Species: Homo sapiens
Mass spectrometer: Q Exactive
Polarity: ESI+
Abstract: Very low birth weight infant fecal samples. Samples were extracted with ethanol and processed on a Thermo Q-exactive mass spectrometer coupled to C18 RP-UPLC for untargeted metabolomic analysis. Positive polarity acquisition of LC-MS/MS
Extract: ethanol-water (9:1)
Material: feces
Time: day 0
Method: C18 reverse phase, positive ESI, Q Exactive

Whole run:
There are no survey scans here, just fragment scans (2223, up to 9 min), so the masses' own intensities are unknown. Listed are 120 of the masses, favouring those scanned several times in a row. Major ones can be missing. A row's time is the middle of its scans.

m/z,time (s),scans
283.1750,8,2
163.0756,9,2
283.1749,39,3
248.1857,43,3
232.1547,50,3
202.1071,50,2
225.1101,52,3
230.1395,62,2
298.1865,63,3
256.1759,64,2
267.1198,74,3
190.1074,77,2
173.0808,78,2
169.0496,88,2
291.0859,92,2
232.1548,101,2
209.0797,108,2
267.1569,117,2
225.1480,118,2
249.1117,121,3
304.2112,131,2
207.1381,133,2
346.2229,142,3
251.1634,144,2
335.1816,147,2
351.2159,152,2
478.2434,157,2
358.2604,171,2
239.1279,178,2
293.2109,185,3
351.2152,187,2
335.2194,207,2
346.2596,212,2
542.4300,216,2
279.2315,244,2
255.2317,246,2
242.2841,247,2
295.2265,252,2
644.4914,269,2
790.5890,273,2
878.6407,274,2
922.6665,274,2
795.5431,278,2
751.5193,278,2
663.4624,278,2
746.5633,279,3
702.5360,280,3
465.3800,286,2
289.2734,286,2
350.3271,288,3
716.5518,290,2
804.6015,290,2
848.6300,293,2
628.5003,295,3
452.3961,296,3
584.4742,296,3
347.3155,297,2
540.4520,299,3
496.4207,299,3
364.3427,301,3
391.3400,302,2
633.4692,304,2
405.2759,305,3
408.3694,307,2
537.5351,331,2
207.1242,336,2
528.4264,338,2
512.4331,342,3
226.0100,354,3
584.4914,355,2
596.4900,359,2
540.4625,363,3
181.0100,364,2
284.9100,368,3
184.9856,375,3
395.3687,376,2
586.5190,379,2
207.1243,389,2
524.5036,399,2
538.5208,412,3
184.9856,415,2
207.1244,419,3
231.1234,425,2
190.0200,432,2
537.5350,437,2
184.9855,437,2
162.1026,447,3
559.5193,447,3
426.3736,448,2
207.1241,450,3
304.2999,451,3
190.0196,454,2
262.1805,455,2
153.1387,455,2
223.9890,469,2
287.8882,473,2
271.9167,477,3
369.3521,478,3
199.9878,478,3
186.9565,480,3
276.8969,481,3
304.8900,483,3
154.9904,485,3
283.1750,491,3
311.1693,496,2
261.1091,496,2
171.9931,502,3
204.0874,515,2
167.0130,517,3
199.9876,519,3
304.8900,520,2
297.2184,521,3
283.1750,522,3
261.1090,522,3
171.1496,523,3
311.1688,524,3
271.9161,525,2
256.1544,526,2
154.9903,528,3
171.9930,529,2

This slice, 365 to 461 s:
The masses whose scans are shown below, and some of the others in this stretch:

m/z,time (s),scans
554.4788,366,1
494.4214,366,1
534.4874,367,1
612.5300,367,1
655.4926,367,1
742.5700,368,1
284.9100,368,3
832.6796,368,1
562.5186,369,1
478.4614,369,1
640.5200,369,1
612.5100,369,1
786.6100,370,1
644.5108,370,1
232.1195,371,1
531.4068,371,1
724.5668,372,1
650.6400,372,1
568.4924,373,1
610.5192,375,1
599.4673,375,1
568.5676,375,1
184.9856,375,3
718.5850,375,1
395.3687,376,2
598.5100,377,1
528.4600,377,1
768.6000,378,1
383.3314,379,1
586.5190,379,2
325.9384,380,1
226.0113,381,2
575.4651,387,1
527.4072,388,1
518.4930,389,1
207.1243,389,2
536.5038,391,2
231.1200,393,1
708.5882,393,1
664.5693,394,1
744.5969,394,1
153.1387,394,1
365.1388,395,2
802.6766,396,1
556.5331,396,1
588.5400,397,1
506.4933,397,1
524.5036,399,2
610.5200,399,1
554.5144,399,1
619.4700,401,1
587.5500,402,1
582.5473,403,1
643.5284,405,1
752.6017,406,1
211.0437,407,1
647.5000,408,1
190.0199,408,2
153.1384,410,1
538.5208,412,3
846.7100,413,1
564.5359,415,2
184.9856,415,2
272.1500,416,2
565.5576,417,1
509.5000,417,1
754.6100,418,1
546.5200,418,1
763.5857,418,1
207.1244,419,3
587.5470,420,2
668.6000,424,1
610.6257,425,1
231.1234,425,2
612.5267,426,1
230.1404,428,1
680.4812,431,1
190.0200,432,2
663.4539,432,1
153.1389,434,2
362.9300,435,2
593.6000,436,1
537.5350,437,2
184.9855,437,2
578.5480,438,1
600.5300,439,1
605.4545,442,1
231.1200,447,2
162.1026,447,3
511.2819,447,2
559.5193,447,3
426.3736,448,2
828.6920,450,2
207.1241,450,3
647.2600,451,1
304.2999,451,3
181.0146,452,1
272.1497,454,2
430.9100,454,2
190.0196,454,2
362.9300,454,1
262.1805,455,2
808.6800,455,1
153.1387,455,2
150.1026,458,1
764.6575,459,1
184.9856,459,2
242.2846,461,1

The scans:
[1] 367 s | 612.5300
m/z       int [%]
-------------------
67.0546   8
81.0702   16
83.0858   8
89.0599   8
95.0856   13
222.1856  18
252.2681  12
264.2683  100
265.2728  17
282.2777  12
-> Small ions: 95.0856 C7H11+, 89.0599 C4H9O2+, 83.0858 C6H11+, 81.0702 C6H9+, 67.0546 C5H7+. No confident formula. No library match.

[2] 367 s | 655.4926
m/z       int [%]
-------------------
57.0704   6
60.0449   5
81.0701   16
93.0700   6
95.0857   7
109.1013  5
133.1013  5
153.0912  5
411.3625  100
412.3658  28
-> Small ions: 95.0857 C7H11+, 93.0700 C7H9+, 81.0701 C6H9+, 57.0704 C4H9+. No confident formula. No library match.

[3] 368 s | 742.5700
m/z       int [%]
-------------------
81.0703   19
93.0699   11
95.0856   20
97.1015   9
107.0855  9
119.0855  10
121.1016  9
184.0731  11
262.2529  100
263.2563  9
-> Small ions: 121.1016 C9H13+, 119.0855 C9H11+, 107.0855 C8H11+, 97.1015 C7H13+, 95.0856 C7H11+, 93.0699 C7H9+, 81.0703 C6H9+. Tentative formulas, best first: C42H81NO7P+ 0.19. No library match.

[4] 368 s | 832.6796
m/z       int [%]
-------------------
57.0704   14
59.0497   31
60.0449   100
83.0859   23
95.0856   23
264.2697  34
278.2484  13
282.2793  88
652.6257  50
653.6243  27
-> Small ions: 95.0856 C7H11+, 83.0859 C6H11+, 60.0449 C2H6NO+, 59.0497 C3H7O+, 57.0704 C4H9+. No confident formula. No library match.

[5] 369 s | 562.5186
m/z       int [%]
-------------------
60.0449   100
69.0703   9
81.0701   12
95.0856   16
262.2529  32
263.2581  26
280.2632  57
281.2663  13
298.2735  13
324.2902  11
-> A weak lead: Cer 36:2;O3, C36H69NO4, [M+H-H2O]+.
Peak assignments:
  324.2902 C20H38NO2+
  298.2735 C18H36NO2+
  280.2632 C18H34NO+
  262.2529 C18H32N+
  95.0856 C7H11+
  81.0701 C6H9+
  69.0703 C5H9+
  60.0449 C2H6NO+

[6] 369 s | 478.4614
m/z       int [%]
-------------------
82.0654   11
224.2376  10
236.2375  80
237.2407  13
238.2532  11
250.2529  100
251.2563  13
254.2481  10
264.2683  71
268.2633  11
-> [M+H-H2O]+ of Cer 31:1;O2, C31H61NO3 (rule-based lipid annotation).
Peak assignments:
  268.2633 C17H34NO+
  264.2683 C18H34N+
  254.2481 C16H32NO+
  250.2529 C17H32N+
  238.2532 C16H32N+
  236.2375 C16H30N+
  224.2376 C15H30N+
  82.0654 C5H8N+

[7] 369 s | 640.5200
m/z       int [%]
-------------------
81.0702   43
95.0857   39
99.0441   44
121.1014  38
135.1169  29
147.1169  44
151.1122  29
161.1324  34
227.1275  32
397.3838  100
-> Tentative composition C37H70NO7+. This scan alone may not settle the call.
Peak assignments:
  227.1275 C12H19O4+
  161.1324 C12H17+
  151.1122 C10H15O+
  147.1169 C11H15+
  135.1169 C10H15+
  121.1014 C9H13+
  99.0441 C5H7O2+
  95.0857 C7H11+
  81.0702 C6H9+

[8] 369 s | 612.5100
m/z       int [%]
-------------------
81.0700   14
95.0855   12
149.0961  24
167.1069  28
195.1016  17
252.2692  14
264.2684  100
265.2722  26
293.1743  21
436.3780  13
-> Small ions: 95.0855 C7H11+, 81.0700 C6H9+. Tentative formulas, best first: C36H71NO4P+ 0.09. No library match.

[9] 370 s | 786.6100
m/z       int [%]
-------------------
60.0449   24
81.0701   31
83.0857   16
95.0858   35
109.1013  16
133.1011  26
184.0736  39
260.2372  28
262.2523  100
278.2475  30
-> Small ions: 133.1011 C10H13+, 109.1013 C8H13+, 95.0858 C7H11+, 83.0857 C6H11+, 81.0701 C6H9+, 60.0449 C2H6NO+. No confident formula. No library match.

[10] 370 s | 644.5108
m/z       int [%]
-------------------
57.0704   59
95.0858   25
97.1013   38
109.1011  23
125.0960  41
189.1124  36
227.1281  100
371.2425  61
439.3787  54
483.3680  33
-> Likely formula C36H66O8 ([M+NH4]+, ion C36H70NO8+). Class: Glycerolipids.
Peak assignments:
  483.3680 C28H51O6+ (loss of C8H19NO2)
  439.3787 C27H51O4+
  371.2425 C20H35O6+
  227.1281 C12H19O4+
  189.1124 C9H17O4+
  125.0960 C8H13O+
  109.1011 C8H13+
  97.1013 C7H13+
  95.0858 C7H11+
  57.0704 C4H9+

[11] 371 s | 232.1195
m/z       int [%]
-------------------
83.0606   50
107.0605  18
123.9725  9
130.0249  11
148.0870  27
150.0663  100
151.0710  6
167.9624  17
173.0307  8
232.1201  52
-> Likely formula C11H13N5O ([M+H]+, ion C11H14N5O+).
Peak assignments:
  232.1201 C11H14N5O+ (precursor)
  150.0663 C7H8N3O+ (loss of C4H6N2)
  148.0870 C8H10N3+ (loss of C3H4N2O)
  107.0605 C6H7N2+ (loss of C5H7N3O)
  83.0606 C4H7N2+ (loss of C7H7N3O)

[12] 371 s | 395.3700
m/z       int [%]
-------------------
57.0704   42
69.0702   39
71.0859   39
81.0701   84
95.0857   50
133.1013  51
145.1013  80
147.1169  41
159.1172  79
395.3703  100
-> Likely formula C29H50O2 ([M+H-2H2O]+, ion C29H47+). Class: Steroids and steroid derivatives.
Peak assignments:
  395.3703 C29H47+ (precursor)
  159.1172 C12H15+
  147.1169 C11H15+
  145.1013 C11H13+
  133.1013 C10H13+
  95.0857 C7H11+
  81.0701 C6H9+
  71.0859 C5H11+
  69.0702 C5H9+
  57.0704 C4H9+

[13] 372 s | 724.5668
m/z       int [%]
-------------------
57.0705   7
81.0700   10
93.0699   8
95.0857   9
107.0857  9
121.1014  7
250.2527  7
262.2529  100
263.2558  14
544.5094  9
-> Tentative composition C42H78NO8+. This scan alone may not settle the call.
Peak assignments:
  544.5094 C36H66NO2+ (loss of C6H12O6)
  262.2529 C18H32N+
  250.2527 C17H32N+
  121.1014 C9H13+
  107.0857 C8H11+
  95.0857 C7H11+
  93.0699 C7H9+
  81.0700 C6H9+
  57.0705 C4H9+

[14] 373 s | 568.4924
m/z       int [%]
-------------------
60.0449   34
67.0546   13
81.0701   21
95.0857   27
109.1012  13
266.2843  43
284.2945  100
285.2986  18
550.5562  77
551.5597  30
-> Small ions: 109.1012 C8H13+, 95.0857 C7H11+, 81.0701 C6H9+, 67.0546 C5H7+, 60.0449 C2H6NO+. No confident formula. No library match.

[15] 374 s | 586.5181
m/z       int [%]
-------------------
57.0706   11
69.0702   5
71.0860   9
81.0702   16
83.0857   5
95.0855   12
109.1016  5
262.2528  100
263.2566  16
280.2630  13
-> Probably Cer 38:5;O2, C38H67NO3, as [M+H]+.
Peak assignments:
  280.2630 C18H34NO+
  262.2528 C18H32N+
  109.1016 C8H13+
  95.0855 C7H11+
  83.0857 C6H11+
  81.0702 C6H9+
  71.0860 C5H11+
  69.0702 C5H9+
  57.0706 C4H9+

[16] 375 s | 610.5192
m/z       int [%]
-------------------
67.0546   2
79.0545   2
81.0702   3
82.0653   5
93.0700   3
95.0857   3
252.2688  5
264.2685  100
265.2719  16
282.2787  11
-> Probably Cer 40:7;O2, C40H67NO3, as [M+H]+.
Peak assignments:
  282.2787 C18H36NO+
  264.2685 C18H34N+
  252.2688 C17H34N+
  82.0653 C5H8N+

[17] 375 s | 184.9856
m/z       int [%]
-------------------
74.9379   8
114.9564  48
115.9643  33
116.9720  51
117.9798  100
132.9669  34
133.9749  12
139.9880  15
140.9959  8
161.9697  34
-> Likely inorganic or metal-containing ion.

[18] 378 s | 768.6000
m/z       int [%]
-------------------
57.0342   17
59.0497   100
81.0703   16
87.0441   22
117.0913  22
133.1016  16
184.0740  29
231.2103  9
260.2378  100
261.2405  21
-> A weak lead: HexCer 38:3;O3, C44H81NO9, [M+H]+. This scan alone may not settle the call.
Peak assignments:
  260.2378 C18H30N+
  231.2103 C17H27+
  133.1016 C10H13+
  117.0913 C6H13O2+
  87.0441 C4H7O2+
  81.0703 C6H9+
  59.0497 C3H7O+
  57.0342 C3H5O+

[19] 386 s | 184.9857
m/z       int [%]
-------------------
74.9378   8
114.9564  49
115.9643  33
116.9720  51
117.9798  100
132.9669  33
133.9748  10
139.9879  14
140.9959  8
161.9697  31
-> Likely inorganic or metal-containing ion.

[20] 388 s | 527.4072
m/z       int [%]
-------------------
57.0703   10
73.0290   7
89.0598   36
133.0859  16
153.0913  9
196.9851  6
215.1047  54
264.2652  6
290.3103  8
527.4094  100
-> Small ions: 89.0598 C4H9O2+, 73.0290 C3H5O2+, 57.0703 C4H9+. No confident formula. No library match.

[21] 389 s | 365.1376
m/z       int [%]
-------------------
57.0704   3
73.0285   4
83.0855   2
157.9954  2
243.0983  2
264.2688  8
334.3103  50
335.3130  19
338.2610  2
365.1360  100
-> Small ions: 73.0285 C3H5O2+, 57.0704 C4H9+. No confident formula. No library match.

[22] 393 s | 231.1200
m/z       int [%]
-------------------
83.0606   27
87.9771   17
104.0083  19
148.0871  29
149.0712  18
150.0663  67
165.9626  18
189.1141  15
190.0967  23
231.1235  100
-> Small ions: 83.0606 C4H7N2+. No confident formula. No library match.

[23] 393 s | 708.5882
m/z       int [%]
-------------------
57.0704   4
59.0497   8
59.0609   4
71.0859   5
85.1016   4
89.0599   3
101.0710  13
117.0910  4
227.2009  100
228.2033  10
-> Small ions: 101.0710 C4H9N2O+, 71.0859 C5H11+, 59.0497 C3H7O+. No confident formula. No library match.

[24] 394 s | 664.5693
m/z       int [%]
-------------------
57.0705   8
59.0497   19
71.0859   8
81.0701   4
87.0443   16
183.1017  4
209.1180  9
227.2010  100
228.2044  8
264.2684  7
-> Small ions: 87.0443 C4H7O2+, 71.0859 C5H11+, 59.0497 C3H7O+, 57.0705 C4H9+. Tentative formulas, best first: C44H74NO3+ 0.28. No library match.

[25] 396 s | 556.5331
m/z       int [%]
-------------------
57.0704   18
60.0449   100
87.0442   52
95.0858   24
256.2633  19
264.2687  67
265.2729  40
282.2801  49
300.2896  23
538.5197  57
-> A weak lead: Cer 34:0;O3, C34H69NO4, [M+H]+.
Peak assignments:
  538.5197 C34H68NO3+ (loss of H2O)
  300.2896 C18H38NO2+
  282.2801 C18H36NO+
  264.2687 C18H34N+
  256.2633 C16H34NO+
  95.0858 C7H11+
  87.0442 C4H7O2+
  60.0449 C2H6NO+
  57.0704 C4H9+

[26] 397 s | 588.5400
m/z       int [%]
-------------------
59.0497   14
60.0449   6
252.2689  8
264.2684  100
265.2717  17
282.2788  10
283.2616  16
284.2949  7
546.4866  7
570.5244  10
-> Small ions: 60.0449 C2H6NO+, 59.0497 C3H7O+. No confident formula. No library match.

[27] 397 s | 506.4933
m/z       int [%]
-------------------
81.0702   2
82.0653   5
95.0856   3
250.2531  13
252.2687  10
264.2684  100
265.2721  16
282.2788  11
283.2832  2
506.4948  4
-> Lipid: Cer 18:1;O2/15:0 (C33H65NO3, [M+H-H2O]+).
Peak assignments:
  506.4948 C33H64NO2+ (precursor)
  282.2788 C18H36NO+
  264.2684 C18H34N+
  252.2687 C17H34N+
  250.2531 C17H32N+
  82.0653 C5H8N+

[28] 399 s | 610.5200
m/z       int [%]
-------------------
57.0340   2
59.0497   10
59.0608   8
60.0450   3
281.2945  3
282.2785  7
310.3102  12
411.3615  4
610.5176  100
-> Tentative composition C40H68NO3+.
Peak assignments:
  610.5176 C40H68NO3+ (precursor)
  411.3615 C29H47O+ (loss of C11H21NO2)
  310.3102 C20H40NO+
  282.2785 C18H36NO+
  60.0450 C2H6NO+
  59.0497 C3H7O+
  57.0340 C3H5O+

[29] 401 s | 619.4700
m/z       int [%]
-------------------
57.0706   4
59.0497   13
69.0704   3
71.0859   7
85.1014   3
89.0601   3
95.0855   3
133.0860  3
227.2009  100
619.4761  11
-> Small ions: 71.0859 C5H11+, 59.0497 C3H7O+. Tentative formulas, best first: C36H63N2O6+ 0.23. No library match.

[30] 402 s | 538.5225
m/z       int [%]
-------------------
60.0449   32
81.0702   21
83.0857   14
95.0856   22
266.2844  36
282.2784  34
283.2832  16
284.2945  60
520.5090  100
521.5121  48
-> A weak lead: Cer 34:0;O3, C34H69NO4, [M+H-H2O]+. Another ion of the same compound would help confirm this.
Peak assignments:
  520.5090 C34H66NO2+ (loss of H2O)
  284.2945 C18H38NO+
  282.2784 C18H36NO+
  266.2844 C18H36N+
  95.0856 C7H11+
  83.0857 C6H11+
  81.0702 C6H9+
  60.0449 C2H6NO+

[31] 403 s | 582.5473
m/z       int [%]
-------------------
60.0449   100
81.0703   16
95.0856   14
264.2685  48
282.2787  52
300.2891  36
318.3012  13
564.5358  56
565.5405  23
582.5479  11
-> A weak lead: Cer 36:1;O3, C36H71NO4, [M+H]+.
Peak assignments:
  582.5479 C36H72NO4+ (precursor)
  564.5358 C36H70NO3+ (loss of H2O)
  318.3012 C18H40NO3+
  300.2891 C18H38NO2+
  282.2787 C18H36NO+
  264.2685 C18H34N+
  95.0856 C7H11+
  81.0703 C6H9+
  60.0449 C2H6NO+

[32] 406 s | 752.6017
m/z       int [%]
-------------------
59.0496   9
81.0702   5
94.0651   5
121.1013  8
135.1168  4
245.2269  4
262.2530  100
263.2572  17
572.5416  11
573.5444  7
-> A weak lead: HexCer 38:3;O2, C44H81NO8, [M+H]+.
Peak assignments:
  573.5444 C35H73O5+ (loss of C9H9NO3)
  572.5416 C38H70NO2+ (loss of C6H12O6)
  262.2530 C18H32N+
  245.2269 C18H29+
  135.1168 C10H15+
  121.1013 C9H13+
  94.0651 C6H8N+
  81.0702 C6H9+
  59.0496 C3H7O+

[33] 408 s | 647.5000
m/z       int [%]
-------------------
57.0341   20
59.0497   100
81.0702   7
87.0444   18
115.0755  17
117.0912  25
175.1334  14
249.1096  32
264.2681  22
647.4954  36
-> Small ions: 87.0444 C4H7O2+, 81.0702 C6H9+, 59.0497 C3H7O+, 57.0341 C3H5O+. Tentative formulas, best first: C38H67N2O6+ 0.32. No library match.

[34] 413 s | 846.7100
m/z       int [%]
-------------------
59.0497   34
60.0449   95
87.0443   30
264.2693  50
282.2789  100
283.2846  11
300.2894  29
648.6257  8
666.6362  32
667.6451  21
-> Likely formula C48H95NO10 ([M+H]+, ion C48H96NO10+). This scan alone may not settle the call.
Peak assignments:
  666.6362 C42H84NO4+ (loss of C6H12O6)
  648.6257 C42H82NO3+ (loss of C6H14O7)
  300.2894 C18H38NO2+
  282.2789 C18H36NO+
  264.2693 C18H34N+
  87.0443 C4H7O2+
  60.0449 C2H6NO+
  59.0497 C3H7O+

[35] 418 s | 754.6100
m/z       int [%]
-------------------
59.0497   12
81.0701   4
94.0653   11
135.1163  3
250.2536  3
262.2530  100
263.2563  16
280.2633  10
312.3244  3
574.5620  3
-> Small ions: 94.0653 C6H8N+, 59.0497 C3H7O+. No confident formula. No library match.

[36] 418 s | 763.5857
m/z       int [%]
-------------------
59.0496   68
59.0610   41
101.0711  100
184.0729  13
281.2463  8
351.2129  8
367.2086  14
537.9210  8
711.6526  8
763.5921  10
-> Small ions: 101.0711 C4H9N2O+, 59.0610 C2H7N2+, 59.0496 C3H7O+. No confident formula. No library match.

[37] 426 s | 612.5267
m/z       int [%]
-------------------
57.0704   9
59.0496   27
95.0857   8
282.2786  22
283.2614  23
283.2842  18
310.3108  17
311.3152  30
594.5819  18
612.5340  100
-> Small ions: 95.0857 C7H11+, 59.0496 C3H7O+, 57.0704 C4H9+. No confident formula. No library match.

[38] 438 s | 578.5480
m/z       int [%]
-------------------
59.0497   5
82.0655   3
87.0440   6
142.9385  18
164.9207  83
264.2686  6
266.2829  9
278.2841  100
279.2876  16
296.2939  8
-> A weak lead: Cer 37:2;O2, C37H71NO3, [M+H]+. Some main peaks are unassigned, so the spectrum may be mixed.

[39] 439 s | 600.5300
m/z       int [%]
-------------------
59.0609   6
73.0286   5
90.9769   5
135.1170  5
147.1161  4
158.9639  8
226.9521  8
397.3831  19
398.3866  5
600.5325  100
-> Appears at about the same time as scan 38, and together they fit one molecule, C37H71NO3, as [M+H]+ there and [M+Na]+ here. So this ion is probably C37H71NNaO3+.

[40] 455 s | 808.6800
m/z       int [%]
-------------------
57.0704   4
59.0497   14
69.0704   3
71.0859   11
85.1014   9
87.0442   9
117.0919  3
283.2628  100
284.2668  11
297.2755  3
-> Small ions: 87.0442 C4H7O2+, 85.1014 C6H13+, 71.0859 C5H11+, 59.0497 C3H7O+. No confident formula. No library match.

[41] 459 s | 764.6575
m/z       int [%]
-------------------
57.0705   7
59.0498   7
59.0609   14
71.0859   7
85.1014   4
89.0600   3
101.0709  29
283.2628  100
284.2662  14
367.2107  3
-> Small ions: 101.0709 C4H9N2O+, 71.0859 C5H11+, 59.0609 C2H7N2+, 59.0498 C3H7O+, 57.0705 C4H9+. No confident formula. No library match.

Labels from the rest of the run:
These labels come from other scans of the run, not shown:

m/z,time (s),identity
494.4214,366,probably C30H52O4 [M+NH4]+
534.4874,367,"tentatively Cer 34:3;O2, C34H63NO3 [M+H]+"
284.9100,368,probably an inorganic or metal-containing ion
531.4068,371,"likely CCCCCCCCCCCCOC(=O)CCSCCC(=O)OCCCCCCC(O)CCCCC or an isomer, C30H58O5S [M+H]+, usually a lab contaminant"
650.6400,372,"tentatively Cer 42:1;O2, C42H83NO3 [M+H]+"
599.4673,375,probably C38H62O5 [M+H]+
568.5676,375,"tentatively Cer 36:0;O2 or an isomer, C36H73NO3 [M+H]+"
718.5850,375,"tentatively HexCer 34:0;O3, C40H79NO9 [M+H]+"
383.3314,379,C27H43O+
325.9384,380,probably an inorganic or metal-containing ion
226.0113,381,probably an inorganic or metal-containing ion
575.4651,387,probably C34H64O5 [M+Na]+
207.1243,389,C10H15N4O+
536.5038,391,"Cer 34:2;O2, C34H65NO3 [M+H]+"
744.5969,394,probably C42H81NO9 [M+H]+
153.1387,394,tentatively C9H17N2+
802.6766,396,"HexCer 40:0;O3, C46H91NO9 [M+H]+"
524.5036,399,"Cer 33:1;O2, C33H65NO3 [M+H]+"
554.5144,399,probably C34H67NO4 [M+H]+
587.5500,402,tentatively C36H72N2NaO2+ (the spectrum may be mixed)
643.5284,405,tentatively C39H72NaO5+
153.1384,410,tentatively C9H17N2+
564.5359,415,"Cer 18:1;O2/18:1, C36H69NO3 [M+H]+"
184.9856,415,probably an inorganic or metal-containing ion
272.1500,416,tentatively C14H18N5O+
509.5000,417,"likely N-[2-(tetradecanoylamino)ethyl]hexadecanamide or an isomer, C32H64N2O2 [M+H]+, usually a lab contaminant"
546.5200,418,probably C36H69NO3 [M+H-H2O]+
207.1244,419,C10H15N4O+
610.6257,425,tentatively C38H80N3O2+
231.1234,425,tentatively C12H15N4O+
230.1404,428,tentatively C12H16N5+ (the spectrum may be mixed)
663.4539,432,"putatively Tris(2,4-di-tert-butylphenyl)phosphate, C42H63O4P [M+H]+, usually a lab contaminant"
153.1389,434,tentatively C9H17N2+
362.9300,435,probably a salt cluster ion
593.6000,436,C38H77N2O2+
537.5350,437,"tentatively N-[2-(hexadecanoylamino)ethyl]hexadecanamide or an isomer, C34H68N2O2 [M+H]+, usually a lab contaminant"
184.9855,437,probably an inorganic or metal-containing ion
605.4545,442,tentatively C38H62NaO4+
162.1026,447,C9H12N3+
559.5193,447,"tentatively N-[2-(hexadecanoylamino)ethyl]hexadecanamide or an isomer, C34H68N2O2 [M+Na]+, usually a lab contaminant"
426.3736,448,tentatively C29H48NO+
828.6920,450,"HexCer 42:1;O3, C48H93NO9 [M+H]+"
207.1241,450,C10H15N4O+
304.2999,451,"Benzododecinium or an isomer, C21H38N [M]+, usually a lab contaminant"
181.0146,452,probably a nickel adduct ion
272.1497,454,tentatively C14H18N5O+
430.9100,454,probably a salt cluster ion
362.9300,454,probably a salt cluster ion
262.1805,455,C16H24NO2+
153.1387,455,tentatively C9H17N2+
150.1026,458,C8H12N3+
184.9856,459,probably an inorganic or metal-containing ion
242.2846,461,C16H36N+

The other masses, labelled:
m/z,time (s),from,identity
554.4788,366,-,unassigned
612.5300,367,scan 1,unassigned
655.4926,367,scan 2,unassigned
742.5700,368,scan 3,unassigned
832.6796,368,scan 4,unassigned
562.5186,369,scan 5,"tentatively Cer 36:2;O3, C36H69NO4 [M+H-H2O]+"
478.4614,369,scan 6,"Cer 31:1;O2, C31H61NO3 [M+H-H2O]+"
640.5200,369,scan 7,tentatively C37H70NO7+
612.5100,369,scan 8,unassigned
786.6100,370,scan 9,unassigned
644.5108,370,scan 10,probably C36H66O8 [M+NH4]+
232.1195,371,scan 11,probably C11H13N5O [M+H]+
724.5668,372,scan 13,tentatively C42H78NO8+
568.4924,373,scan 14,unassigned
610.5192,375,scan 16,"likely Cer 40:7;O2, C40H67NO3 [M+H]+"
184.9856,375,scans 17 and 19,probably an inorganic or metal-containing ion
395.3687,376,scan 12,probably C29H50O2 [M+H-2H2O]+
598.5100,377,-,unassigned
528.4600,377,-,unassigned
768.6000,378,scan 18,"tentatively HexCer 38:3;O3, C44H81NO9 [M+H]+"
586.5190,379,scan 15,"likely Cer 38:5;O2, C38H67NO3 [M+H]+"
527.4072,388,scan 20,unassigned
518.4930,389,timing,probably [M+H-H2O]+ of the molecule that gives 536.5038 (Cer 34:2;O2)
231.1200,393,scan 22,unassigned
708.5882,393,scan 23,unassigned
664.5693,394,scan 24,unassigned
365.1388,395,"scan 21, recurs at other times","unassigned (perhaps background, or a peak's tail)"
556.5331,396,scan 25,"tentatively Cer 34:0;O3, C34H69NO4 [M+H]+"
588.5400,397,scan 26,unassigned
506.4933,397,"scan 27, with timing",probably [M+H-H2O]+ of the molecule that gives 524.5036 (Cer 33:1;O2)
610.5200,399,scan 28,tentatively C40H68NO3+
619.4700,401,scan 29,unassigned
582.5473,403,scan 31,"tentatively Cer 36:1;O3, C36H71NO4 [M+H]+"
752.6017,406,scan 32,"tentatively HexCer 38:3;O2, C44H81NO8 [M+H]+"
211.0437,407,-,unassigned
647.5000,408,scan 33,unassigned
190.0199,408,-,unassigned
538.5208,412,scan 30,"tentatively Cer 34:0;O3, C34H69NO4 [M+H-H2O]+"
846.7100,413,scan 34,probably C48H95NO10 [M+H]+
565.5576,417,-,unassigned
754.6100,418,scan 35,unassigned
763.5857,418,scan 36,unassigned
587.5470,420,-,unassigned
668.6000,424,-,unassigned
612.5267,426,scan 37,unassigned
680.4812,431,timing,"probably [M+NH4]+ of the molecule that gives 663.4539 (putatively Tris(2,4-di-tert-butylphenyl)phosphate), usually a lab contaminant"
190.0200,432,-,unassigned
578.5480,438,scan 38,"tentatively Cer 37:2;O2, C37H71NO3 [M+H]+ (the spectrum may be mixed)"
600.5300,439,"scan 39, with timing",probably [M+Na]+ of the molecule that gives 578.5480 (tentatively Cer 37:2;O2)
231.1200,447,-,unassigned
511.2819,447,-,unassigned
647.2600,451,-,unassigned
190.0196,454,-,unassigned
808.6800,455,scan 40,unassigned
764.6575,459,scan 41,unassigned

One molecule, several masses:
- At 391 s, 2 masses probably come from one molecule, Cer 34:2;O2 (C34H65NO3): 536.5038 [M+H]+ and 518.4930 [M+H-H2O]+.
- At 399 s, 2 masses probably come from one molecule, Cer 33:1;O2 (C33H65NO3): 524.5036 [M+H]+ and 506.4933 [M+H-H2O]+.
- At 432 s, 2 masses probably come from one molecule, putatively Tris(2,4-di-tert-butylphenyl)phosphate (C42H63O4P), usually a lab contaminant: 663.4539 [M+H]+ and 680.4812 [M+NH4]+.
- At 438 s, 2 masses probably come from one molecule, tentatively Cer 37:2;O2 (C37H71NO3): 578.5480 [M+H]+ and 600.5300 [M+Na]+.